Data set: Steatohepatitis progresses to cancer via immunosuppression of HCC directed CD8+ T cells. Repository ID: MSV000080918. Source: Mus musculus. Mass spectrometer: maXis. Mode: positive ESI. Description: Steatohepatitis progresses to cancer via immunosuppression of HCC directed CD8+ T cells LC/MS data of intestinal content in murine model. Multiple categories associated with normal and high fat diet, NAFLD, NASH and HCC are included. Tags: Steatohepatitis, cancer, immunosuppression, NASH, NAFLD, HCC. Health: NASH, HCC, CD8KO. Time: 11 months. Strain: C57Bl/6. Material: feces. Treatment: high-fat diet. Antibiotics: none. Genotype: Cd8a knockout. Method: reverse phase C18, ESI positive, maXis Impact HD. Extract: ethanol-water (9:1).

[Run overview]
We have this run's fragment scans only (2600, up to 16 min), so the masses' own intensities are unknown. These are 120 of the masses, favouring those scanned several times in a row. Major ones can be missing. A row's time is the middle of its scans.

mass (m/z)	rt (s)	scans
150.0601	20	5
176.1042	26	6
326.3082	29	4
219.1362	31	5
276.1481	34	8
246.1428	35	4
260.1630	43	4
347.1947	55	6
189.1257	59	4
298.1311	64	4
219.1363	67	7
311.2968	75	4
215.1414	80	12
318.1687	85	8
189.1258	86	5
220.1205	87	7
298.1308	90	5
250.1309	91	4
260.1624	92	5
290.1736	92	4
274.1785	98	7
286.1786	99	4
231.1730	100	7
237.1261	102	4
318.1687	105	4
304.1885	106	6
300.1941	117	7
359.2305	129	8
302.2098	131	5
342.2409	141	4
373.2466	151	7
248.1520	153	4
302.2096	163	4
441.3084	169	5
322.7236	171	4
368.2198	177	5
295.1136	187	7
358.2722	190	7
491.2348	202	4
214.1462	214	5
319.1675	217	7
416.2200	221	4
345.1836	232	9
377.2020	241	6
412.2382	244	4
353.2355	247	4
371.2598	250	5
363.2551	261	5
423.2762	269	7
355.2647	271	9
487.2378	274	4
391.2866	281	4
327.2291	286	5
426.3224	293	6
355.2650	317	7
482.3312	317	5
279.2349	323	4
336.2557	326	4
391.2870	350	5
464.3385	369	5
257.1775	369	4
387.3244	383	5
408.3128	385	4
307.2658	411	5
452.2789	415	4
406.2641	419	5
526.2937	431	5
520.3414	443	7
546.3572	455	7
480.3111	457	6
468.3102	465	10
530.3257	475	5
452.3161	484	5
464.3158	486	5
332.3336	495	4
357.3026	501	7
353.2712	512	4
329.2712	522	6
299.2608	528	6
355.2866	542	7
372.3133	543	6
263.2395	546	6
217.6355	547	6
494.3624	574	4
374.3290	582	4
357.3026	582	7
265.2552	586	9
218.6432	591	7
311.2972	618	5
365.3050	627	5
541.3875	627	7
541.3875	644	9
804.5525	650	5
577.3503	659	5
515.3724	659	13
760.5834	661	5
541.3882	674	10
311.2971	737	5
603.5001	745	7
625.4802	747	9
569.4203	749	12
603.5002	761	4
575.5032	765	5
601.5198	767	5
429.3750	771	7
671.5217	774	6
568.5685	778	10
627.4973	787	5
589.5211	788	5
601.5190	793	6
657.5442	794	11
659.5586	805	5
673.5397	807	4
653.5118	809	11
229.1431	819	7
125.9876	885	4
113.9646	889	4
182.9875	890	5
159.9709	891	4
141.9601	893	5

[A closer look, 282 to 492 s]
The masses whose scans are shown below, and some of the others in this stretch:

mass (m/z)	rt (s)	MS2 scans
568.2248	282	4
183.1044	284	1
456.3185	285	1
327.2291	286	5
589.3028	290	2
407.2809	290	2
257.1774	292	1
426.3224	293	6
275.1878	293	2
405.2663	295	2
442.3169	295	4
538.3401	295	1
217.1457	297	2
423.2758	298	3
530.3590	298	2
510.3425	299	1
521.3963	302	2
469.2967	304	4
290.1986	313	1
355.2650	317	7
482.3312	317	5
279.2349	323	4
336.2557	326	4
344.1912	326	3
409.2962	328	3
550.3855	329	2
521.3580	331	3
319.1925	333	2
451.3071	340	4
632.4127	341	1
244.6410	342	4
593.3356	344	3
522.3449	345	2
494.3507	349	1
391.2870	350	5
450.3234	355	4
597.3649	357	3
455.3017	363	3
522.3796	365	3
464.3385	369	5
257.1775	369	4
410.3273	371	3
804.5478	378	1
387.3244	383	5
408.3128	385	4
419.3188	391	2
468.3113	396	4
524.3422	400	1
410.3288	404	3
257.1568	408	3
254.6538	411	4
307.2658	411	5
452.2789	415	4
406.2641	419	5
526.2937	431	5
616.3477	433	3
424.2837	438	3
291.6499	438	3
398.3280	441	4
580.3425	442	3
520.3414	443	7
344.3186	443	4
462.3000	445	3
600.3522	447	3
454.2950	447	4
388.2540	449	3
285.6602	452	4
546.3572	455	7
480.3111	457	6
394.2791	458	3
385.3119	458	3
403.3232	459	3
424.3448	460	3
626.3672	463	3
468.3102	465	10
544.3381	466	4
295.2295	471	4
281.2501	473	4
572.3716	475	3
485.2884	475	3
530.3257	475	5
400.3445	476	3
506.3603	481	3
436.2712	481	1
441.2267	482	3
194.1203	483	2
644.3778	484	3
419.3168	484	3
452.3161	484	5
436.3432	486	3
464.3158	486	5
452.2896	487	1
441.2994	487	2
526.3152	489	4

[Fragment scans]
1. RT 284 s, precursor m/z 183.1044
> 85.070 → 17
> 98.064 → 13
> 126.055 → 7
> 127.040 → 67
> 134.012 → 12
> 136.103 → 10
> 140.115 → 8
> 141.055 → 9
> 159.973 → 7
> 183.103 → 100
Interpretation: C10H15O3+; most likely C10H14O3 as [M+H]+. No structure assigned. A better scan would help confirm this.
Ranked candidates for C10H14O3 [M+H]+: 7% Fistupyrone, CC(C)CCc1cc(O)cc(=O)o1; 5% 3-butoxy-2-methylpyran-4-one, CCCCOc1c(C)occc1=O; 3% CCC(C)Cc1cc(O)cc(=O)o1 (in silico); 85% not listed
Annotated peaks: 127.040 C6H7O3+ (C4H8 lost); 141.055 C7H9O3+ (C3H6 lost); 183.103 C10H15O3+ precursor

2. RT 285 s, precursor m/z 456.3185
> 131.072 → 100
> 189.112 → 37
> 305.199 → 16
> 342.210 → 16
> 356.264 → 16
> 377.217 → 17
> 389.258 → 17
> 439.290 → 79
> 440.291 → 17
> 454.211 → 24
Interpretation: Best ion formula, uncertain: C21H46NO9+. This spectrum alone may not be enough to confirm it.
Ranked candidates for C21H42O9 [M+NH4]+: 10% CC(O)COC(C)COC(C)COC(C)COC(C)COC(C)COC(C)C(=O)O (in silico); 90% not listed
Annotated peaks: 131.072 C6H11O3+; 189.112 C9H17O4+; 389.258 C20H37O7+; 439.290 C21H43O9+ (NH3 lost)

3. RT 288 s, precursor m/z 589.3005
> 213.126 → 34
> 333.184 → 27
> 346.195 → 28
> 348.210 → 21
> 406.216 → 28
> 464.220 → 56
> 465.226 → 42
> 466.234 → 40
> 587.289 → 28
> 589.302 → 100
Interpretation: C33H41N4O6+; most likely C33H40N4O6 as [M+H]+. No structure assigned. Likely class: Tetrapyrroles and derivatives. A better scan would help confirm this.
Ranked candidates for C33H40N4O6 [M+H]+: 10% CC=C1C(=CC2=NC(=Cc3[nH]c(CC4NC(=O)C(CC)=C4C)c(C)c3CCC(=O)O)C(CCC(=O)O)=C2C)NC(=O)C1C (in silico); 90% not listed
Annotated peaks: 213.126 C10H17N2O3+; 348.210 C22H26N3O+; 465.226 C28H33O6+; 466.234 C26H32N3O5+; 589.302 C33H41N4O6+ precursor

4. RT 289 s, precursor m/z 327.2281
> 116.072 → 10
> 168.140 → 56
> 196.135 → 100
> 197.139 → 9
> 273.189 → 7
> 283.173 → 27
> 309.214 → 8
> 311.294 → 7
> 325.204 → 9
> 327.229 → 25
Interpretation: C17H31N2O4+; most likely C17H30N2O4 as [M+H]+. No structure assigned. A better scan would help confirm this.
Annotated peaks: 116.072 C5H10NO2+; 168.140 C10H18NO+; 196.135 C11H18NO2+; 327.229 C17H31N2O4+ precursor

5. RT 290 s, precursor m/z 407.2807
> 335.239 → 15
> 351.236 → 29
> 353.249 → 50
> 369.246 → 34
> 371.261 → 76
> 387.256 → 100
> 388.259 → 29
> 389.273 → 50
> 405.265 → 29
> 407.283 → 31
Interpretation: Composition C24H39O5+; not identified further.

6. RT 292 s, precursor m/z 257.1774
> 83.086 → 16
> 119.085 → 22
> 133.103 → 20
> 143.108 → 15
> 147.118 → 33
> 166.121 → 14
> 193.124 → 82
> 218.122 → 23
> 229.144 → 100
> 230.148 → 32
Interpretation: C14H25O4+; most likely C14H24O4 as [M+H]+. No structure assigned. A better scan would help confirm this.
Ranked candidates for C14H24O4 [M+H]+: 14% CCOC(=O)CCCCCCCC1CCC(=O)O1 (in silico); 86% not listed
Annotated peaks: 83.086 C6H11+; 119.085 C9H11+; 133.103 C10H13+; 143.108 C8H15O2+; 147.118 C11H15+; 193.124 C12H17O2+; 229.144 C12H21O4+ (C2H4 lost)

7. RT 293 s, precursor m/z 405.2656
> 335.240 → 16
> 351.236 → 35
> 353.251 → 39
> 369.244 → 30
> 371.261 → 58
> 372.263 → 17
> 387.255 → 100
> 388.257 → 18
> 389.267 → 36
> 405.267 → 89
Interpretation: C24H37O5+; most likely C24H36O5 as [M+H]+. No structure assigned.

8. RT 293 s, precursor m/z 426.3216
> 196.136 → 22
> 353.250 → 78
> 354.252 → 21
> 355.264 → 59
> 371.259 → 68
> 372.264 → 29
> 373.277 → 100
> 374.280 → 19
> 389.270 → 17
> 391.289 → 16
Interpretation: Composition C24H44NO5+; not identified further.

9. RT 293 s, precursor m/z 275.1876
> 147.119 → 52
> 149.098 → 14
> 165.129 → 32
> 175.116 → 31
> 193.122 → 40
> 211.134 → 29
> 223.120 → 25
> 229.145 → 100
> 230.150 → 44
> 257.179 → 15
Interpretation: C14H27O5+; most likely C14H26O5 as [M+H]+. No structure assigned. A better scan would help confirm this.
Ranked candidates for C14H26O5 [M+H]+: 15% 12-ethoxy-3-hydroxy-12-oxododecanoic acid, CCOC(=O)CCCCCCCCC(O)CC(=O)O; 9% dimethyl 2-(3-hydroxypropyl)nonanedioate, COC(=O)CCCCCCC(CCCO)C(=O)OC; 76% not listed
Annotated peaks: 147.119 C11H15+; 149.098 C10H13O+; 165.129 C11H17O+; 193.122 C12H17O2+; 211.134 C12H19O3+; 229.145 C12H21O4+ (C2H6O lost)

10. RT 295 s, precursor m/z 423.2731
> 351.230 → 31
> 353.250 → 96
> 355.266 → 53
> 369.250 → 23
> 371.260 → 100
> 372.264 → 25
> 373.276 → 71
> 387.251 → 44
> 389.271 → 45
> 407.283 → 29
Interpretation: Composition C24H39O6+; not identified further. A better scan would help confirm this.

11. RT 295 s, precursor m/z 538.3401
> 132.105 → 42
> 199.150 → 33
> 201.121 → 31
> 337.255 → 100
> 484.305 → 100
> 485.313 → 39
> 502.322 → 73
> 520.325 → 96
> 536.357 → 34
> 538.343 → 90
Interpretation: Composition C29H48NO8+; not identified further. Likely class: Steroids and steroid derivatives.
Annotated peaks: 199.150 C15H19+; 484.305 C29H42NO5+ (3 H2O lost); 485.313 C26H45O8+ (C3H3N lost); 502.322 C29H44NO6+ (2 H2O lost); 520.325 C29H46NO7+ (H2O lost); 538.343 C29H48NO8+ precursor

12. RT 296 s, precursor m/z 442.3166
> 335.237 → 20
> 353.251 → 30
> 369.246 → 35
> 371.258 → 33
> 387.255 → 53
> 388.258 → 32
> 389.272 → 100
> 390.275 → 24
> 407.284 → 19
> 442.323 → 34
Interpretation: Best ion formula, uncertain: C24H44NO6+.

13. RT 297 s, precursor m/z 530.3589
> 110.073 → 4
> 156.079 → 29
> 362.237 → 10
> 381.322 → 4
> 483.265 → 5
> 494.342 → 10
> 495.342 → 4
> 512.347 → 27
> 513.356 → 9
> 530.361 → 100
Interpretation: [M+H]+ of C30H47N3O5; a weak lead is His-DCA, CC(CCC(=O)NC(Cc1cnc[nH]1)C(=O)O)C1CCC2C3CCC4CC(O)CCC4(C)C3CC(O)C12C or something close to it. Likely class: Steroids and steroid derivatives.
Annotated peaks: 156.079 C6H10N3O2+; 362.237 C21H32NO4+; 381.322 C27H41O+; 494.342 C30H44N3O3+ (2 H2O lost); 512.347 C30H46N3O4+ (H2O lost); 530.361 C30H48N3O5+ precursor

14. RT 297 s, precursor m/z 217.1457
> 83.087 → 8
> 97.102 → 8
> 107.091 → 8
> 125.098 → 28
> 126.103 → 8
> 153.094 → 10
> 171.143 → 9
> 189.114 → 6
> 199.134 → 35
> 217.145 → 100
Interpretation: C11H21O4+; most likely C11H20O4 as [M+H]+. No structure assigned.
Ranked candidates for C11H20O4 [M+H]+: 54% azelaic acid monoethyl ester, CCOC(=O)CCCCCCCC(=O)O; 3% Undecanedioic acid, O=C(O)CCCCCCCCCC(=O)O; 43% not listed
Annotated peaks: 83.087 C6H11+; 97.102 C7H13+; 125.098 C8H13O+ (C3H8O3 lost); 189.114 C9H17O4+ (C2H4 lost); 199.134 C11H19O3+ (H2O lost); 217.145 C11H21O4+ precursor

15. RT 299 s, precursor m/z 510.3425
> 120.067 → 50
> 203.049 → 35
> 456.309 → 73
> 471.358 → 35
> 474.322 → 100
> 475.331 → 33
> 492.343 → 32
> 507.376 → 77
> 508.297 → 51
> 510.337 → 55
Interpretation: Precursor loses 2 H2O to 474.322, 3 H2O to 456.309. No confident formula. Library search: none.

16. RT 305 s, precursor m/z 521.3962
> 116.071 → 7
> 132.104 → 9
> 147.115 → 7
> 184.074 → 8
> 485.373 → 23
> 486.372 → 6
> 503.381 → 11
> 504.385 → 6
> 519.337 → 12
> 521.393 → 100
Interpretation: Precursor loses 2 H2O to 485.373. Low-mass fragments fit 132.104 C6H14NO2+, 116.071 C5H10NO2+. No confident formula. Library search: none.

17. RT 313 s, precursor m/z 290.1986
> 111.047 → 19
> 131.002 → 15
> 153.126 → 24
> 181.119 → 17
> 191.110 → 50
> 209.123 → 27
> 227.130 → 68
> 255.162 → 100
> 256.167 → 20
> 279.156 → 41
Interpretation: Composition C14H28NO5+; not identified further. A better scan would help confirm this.

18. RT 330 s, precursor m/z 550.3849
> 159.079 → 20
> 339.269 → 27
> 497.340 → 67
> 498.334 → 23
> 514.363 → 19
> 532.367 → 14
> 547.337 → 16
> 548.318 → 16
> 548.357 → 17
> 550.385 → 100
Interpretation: [M+H]+ of C30H51N3O6; probably Citrulline-DCA, CC(CCC(=O)NC(CCCNC(N)=O)C(=O)O)C1CCC2C3CCC4CC(O)CCC4(C)C3CC(O)C12C or a near isomer. Likely class: Steroids and steroid derivatives. A better scan would help confirm this.
Ranked candidates for C30H51N3O6 [M+H]+: 7% Citrulline-DCA, CC(CCC(=O)NC(CCCNC(N)=O)C(=O)O)C1CCC2C3CCC4CC(O)CCC4(C)C3CC(O)C12C; 4% CC(CCC(=O)NC(CCCNC(N)=O)C(=O)O)C1CCC2C3C(O)CC4CCCCC4(C)C3CC(O)C12C (in silico); 3% Citrulline-UDCA, CC(CCC(=O)NC(CCCNC(N)=O)C(=O)O)C1CCC2C3C(O)CC4CC(O)CCC4(C)C3CCC12C; 86% not listed
Annotated peaks: 159.079 C6H11N2O3+; 497.340 C30H45N2O4+ (2 H2O + NH3 lost); 498.334 C29H44N3O4+; 514.363 C30H48N3O4+ (2 H2O lost); 550.385 C30H52N3O6+ precursor

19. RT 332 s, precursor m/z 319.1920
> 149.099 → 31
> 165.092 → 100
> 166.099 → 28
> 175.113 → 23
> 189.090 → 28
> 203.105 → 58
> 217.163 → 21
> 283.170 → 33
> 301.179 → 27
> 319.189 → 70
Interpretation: Best ion formula, uncertain: C19H27O4+.
Annotated peaks: 149.099 C10H13O+; 165.092 C10H13O2+; 175.113 C12H15O+; 203.105 C13H15O2+; 283.170 C19H23O2+ (2 H2O lost); 301.179 C19H25O3+ (H2O lost); 319.189 C19H27O4+ precursor

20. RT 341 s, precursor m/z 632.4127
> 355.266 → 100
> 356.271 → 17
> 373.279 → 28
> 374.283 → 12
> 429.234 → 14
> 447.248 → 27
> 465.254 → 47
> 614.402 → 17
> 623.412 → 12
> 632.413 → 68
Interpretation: Best formula C36H50FN7O2 as [M+H]+; not identified further.
Annotated peaks: 614.402 C36H49FN7O+ (H2O lost); 632.413 C36H51FN7O2+ precursor

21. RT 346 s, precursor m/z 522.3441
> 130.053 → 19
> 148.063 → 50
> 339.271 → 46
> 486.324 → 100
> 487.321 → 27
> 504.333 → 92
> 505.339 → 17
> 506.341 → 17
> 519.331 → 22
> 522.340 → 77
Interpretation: Composition C29H48NO7+; not identified further. Likely class: Steroids and steroid derivatives.
Annotated peaks: 130.053 C5H8NO3+; 148.063 C5H10NO4+; 339.271 C24H35O+; 486.324 C29H44NO5+ (2 H2O lost); 504.333 C29H46NO6+ (H2O lost); 522.340 C29H48NO7+ precursor

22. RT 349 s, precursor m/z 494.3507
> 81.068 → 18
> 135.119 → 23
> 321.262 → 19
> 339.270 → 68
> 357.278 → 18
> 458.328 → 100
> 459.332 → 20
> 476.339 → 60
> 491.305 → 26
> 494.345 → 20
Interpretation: Composition C28H48NO6+; not identified further. Likely class: Steroids and steroid derivatives.
Annotated peaks: 135.119 C10H15+; 321.262 C17H37O5+; 357.278 C24H37O2+; 458.328 C28H44NO4+ (2 H2O lost); 476.339 C28H46NO5+ (H2O lost); 494.345 C28H48NO6+ precursor

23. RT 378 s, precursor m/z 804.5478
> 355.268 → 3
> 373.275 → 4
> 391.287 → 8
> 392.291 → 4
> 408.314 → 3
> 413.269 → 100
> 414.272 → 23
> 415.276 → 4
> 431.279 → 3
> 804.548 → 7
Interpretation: Best ion formula, uncertain: C48H76NaO8+. What was isolated is the M+1 isotope of that ion.

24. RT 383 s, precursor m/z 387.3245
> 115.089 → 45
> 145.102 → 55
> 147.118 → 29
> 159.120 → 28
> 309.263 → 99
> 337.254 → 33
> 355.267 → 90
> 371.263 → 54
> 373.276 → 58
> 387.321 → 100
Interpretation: Best ion formula, uncertain: C21H43N2O4+. A better scan would help confirm this. Some main peaks are unassigned, so the spectrum may be mixed.

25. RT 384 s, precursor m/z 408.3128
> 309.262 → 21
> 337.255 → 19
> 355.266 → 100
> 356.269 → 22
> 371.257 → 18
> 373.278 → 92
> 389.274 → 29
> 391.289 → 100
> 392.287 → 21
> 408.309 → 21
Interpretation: [M+NH4]+ of C24H38O4; best candidate, uncertain: 12-Ketolithocholic acid, CC(CCC(=O)O)C1CCC2C3CCC4CC(O)CCC4(C)C3CC(=O)C12C. Likely class: Steroids and steroid derivatives.
Ranked candidates for C24H38O4 [M+NH4]+: 54% 12-Ketolithocholic acid, CC(CCC(=O)O)C1CCC2C3CCC4CC(O)CCC4(C)C3CC(=O)C12C; 7% 7beta-Hydroxy-12-oxo-5beta-cholan-24-oic Acid, CC(CCC(=O)O)C1CCC2C3C(O)CC4CCCCC4(C)C3CC(=O)C12C; 6% 3a,7k-chenodeoxy-cholic-acid, CC(CCC(=O)O)C1CCC2C3C(=O)CC4CC(O)CCC4(C)C3CCC12C; 33% not listed
Annotated peaks: 309.262 C23H33+; 337.255 C24H33O+; 355.266 C24H35O2+ (2 H2O + NH3 lost); 373.278 C24H37O3+ (H2O + NH3 lost); 391.289 C24H39O4+ (NH3 lost); 408.309 C24H42NO4+ precursor

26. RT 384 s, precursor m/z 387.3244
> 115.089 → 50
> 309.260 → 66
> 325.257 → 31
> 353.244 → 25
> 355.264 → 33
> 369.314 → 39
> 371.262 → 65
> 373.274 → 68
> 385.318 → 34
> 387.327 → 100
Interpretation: Best ion formula, uncertain: C21H43N2O4+. A better scan would help confirm this. Some main peaks are unassigned, so the spectrum may be mixed.

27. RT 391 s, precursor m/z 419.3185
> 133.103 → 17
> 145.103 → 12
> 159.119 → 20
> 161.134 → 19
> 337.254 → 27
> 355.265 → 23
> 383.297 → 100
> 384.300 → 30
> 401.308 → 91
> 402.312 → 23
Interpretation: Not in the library, but it fragments like a known compound (COC(=O)CCC(C)C1CCC2C3CC(=O)C4CC(O)CCC4(C)C3CCC12C) offset by +14.0157 = +CH2. Likely C26H42O4, observed as [M+H]+. The scaffold is a hypothesis.
Annotated peaks: 133.103 C10H13+; 145.103 C11H13+; 159.119 C12H15+; 161.134 C12H17+; 337.254 C24H33O+; 355.265 C24H35O2+; 383.297 C26H39O2+ (2 H2O lost); 401.308 C26H41O3+ (H2O lost)

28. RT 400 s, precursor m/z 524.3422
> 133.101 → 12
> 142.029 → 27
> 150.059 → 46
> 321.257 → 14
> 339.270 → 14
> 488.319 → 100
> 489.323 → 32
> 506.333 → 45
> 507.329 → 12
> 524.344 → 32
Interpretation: Composition C29H50NO5S+; not identified further. Likely class: Steroids and steroid derivatives.
Annotated peaks: 133.101 C10H13+; 150.059 C5H12NO2S+; 488.319 C29H46NO3S+ (2 H2O lost); 506.333 C29H48NO4S+ (H2O lost); 524.344 C29H50NO5S+ precursor

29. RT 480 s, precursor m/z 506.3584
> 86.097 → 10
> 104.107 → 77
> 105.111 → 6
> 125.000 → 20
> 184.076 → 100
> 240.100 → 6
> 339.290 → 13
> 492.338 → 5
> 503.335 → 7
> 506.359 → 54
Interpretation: Lipid LPC O-18:2 (C26H52NO6P, [M+H]+); chains and positions are not fixed.
Annotated peaks: 86.097 C5H12N+; 104.107 C5H14NO+; 125.000 C2H6O4P+; 240.100 C8H19NO5P+; 339.290 C21H39O3+; 506.359 C26H53NO6P+ precursor

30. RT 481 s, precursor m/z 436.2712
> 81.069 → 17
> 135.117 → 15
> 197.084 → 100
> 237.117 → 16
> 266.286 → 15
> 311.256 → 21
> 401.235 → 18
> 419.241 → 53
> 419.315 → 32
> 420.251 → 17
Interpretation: Best ion formula, uncertain: C24H38NO6+.
Annotated peaks: 81.069 C6H9+; 135.117 C10H15+; 197.084 C10H13O4+; 311.256 C19H35O3+; 401.235 C24H33O5+ (H2O + NH3 lost); 419.241 C24H35O6+ (NH3 lost)

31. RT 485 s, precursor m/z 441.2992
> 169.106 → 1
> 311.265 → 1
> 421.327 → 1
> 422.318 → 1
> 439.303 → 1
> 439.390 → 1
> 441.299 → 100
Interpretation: Composition C26H42NaO4+; not identified further. This ion alone may not settle the call.

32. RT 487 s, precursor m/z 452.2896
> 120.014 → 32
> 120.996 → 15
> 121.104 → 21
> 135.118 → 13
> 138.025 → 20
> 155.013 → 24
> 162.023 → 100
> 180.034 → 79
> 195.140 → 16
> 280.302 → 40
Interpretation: Best ion formula, uncertain: C25H42NO4S+. A better scan would help confirm this.
Ranked candidates for C25H41NO4S [M+H]+: 17% CC(=O)NC(CS(=O)CC=C(C)CCC=C(C)CCC=C(C)CCC=C(C)C)C(=O)O; 83% not listed
Annotated peaks: 120.014 C3H6NO2S+; 120.996 C3H5O3S+; 135.118 C10H15+; 162.023 C5H8NO3S+; 180.034 C5H10NO4S+; 195.140 C12H19O2+; 280.302 C19H38N+

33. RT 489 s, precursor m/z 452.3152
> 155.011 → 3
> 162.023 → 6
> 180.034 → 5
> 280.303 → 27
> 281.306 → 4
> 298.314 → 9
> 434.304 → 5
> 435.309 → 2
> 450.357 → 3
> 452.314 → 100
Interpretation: C22H47NO6P+; most likely C22H46NO6P as [M+H]+. No structure assigned.
Annotated peaks: 155.011 C3H8O5P+; 280.303 C19H38N+; 298.314 C19H40NO+; 434.304 C22H45NO5P+ (H2O lost); 452.314 C22H47NO6P+ precursor

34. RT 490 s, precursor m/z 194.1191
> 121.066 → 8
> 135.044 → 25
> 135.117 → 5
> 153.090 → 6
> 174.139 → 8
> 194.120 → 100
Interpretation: Best ion formula, uncertain: C11H16NO2+.
Annotated peaks: 121.066 C8H9O+ (C3H7NO lost); 135.044 C8H7O2+ (C3H9N lost); 135.117 C10H15+ (CHNO2 lost); 153.090 C9H13O2+ (C2H3N lost); 194.120 C11H16NO2+ precursor

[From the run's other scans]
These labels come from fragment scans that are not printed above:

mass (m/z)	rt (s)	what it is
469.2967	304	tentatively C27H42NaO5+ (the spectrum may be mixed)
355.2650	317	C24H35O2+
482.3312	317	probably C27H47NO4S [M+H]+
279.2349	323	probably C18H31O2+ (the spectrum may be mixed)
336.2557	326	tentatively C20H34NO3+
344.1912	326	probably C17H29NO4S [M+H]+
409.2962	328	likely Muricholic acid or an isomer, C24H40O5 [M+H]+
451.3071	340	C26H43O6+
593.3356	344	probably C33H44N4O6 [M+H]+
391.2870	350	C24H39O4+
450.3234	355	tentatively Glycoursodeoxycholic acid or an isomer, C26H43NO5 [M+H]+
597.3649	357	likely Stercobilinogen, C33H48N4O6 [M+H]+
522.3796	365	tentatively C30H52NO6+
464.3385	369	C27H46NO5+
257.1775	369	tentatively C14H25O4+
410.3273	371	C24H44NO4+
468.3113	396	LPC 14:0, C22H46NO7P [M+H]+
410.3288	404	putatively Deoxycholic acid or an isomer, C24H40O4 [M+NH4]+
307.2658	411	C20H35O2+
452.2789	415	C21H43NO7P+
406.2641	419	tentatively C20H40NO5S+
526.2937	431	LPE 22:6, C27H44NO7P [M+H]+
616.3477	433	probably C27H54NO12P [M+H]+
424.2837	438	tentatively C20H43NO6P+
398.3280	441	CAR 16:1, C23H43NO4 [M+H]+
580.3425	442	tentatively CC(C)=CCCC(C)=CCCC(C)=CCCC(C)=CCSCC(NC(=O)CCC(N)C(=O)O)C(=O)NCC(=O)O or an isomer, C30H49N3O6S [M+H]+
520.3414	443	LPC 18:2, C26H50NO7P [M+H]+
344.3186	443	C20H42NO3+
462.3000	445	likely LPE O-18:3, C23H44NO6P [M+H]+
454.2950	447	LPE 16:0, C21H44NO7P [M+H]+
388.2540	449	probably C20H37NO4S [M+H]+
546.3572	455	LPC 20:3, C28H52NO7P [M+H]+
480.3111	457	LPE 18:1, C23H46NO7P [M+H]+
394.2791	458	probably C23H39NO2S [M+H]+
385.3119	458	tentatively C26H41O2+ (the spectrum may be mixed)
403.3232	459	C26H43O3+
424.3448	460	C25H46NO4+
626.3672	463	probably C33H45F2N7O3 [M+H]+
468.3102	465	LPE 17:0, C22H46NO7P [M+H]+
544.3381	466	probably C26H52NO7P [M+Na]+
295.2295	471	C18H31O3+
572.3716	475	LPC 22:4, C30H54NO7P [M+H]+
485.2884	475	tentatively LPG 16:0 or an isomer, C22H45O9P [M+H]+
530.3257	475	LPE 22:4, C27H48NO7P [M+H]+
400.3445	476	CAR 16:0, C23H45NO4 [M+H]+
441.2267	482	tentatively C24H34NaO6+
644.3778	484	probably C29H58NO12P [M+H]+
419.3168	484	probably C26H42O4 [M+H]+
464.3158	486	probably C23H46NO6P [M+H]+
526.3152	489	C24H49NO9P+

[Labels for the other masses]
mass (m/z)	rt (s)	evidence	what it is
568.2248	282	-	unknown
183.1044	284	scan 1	probably C10H14O3 [M+H]+
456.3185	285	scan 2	tentatively C21H46NO9+
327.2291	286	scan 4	probably C17H30N2O4 [M+H]+
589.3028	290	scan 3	probably C33H40N4O6 [M+H]+
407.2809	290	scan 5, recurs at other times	probably C24H39O5+ (perhaps background, or a peak's tail)
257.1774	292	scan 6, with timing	probably [M+H-H2O]+ of the molecule that gives 275.1878 (C14H26O5)
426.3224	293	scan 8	probably C24H44NO5+
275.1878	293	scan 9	probably C14H26O5 [M+H]+
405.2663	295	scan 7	probably C24H36O5 [M+H]+
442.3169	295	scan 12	tentatively C24H44NO6+
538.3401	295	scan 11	C29H48NO8+
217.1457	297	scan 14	probably C11H20O4 [M+H]+
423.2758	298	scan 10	probably C24H39O6+
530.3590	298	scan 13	tentatively His-DCA or an isomer, C30H47N3O5 [M+H]+
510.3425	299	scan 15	unknown
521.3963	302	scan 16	unknown
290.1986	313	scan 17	probably C14H28NO5+
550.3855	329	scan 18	likely Citrulline-DCA or an isomer, C30H51N3O6 [M+H]+
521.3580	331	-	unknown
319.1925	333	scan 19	tentatively C19H27O4+
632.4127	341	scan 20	probably C36H50FN7O2 [M+H]+
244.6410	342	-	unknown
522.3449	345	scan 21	C29H48NO7+
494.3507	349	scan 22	C28H48NO6+
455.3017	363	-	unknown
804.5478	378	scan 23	perhaps an isotope peak of C48H76NaO8+
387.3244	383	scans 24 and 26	tentatively C21H43N2O4+ (the spectrum may be mixed)
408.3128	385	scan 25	tentatively 12-Ketolithocholic acid, C24H38O4 [M+NH4]+
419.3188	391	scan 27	probably C26H42O4 [M+H]+
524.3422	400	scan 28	C29H50NO5S+
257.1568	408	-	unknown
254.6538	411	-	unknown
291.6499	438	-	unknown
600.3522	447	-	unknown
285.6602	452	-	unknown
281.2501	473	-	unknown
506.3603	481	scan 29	LPC O-18:2, C26H52NO6P [M+H]+
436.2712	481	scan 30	tentatively C24H38NO6+
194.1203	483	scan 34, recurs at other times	tentatively C11H16NO2+ (perhaps background, or a peak's tail)
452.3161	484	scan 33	probably C22H46NO6P [M+H]+
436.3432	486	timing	probably [M+NH4]+ of the molecule that gives 419.3168 (C26H42O4)
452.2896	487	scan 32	tentatively C25H42NO4S+
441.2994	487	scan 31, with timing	probably [M+Na]+ of the molecule that gives 419.3168 (C26H42O4)

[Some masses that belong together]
- At 293 s, 2 masses probably come from one molecule, C14H26O5: 275.1878 [M+H]+ and 257.1774 [M+H-H2O]+.
- At 484 s, 3 masses probably come from one molecule, C26H42O4: 419.3168 [M+H]+, 441.2994 [M+Na]+ and 436.3432 [M+NH4]+.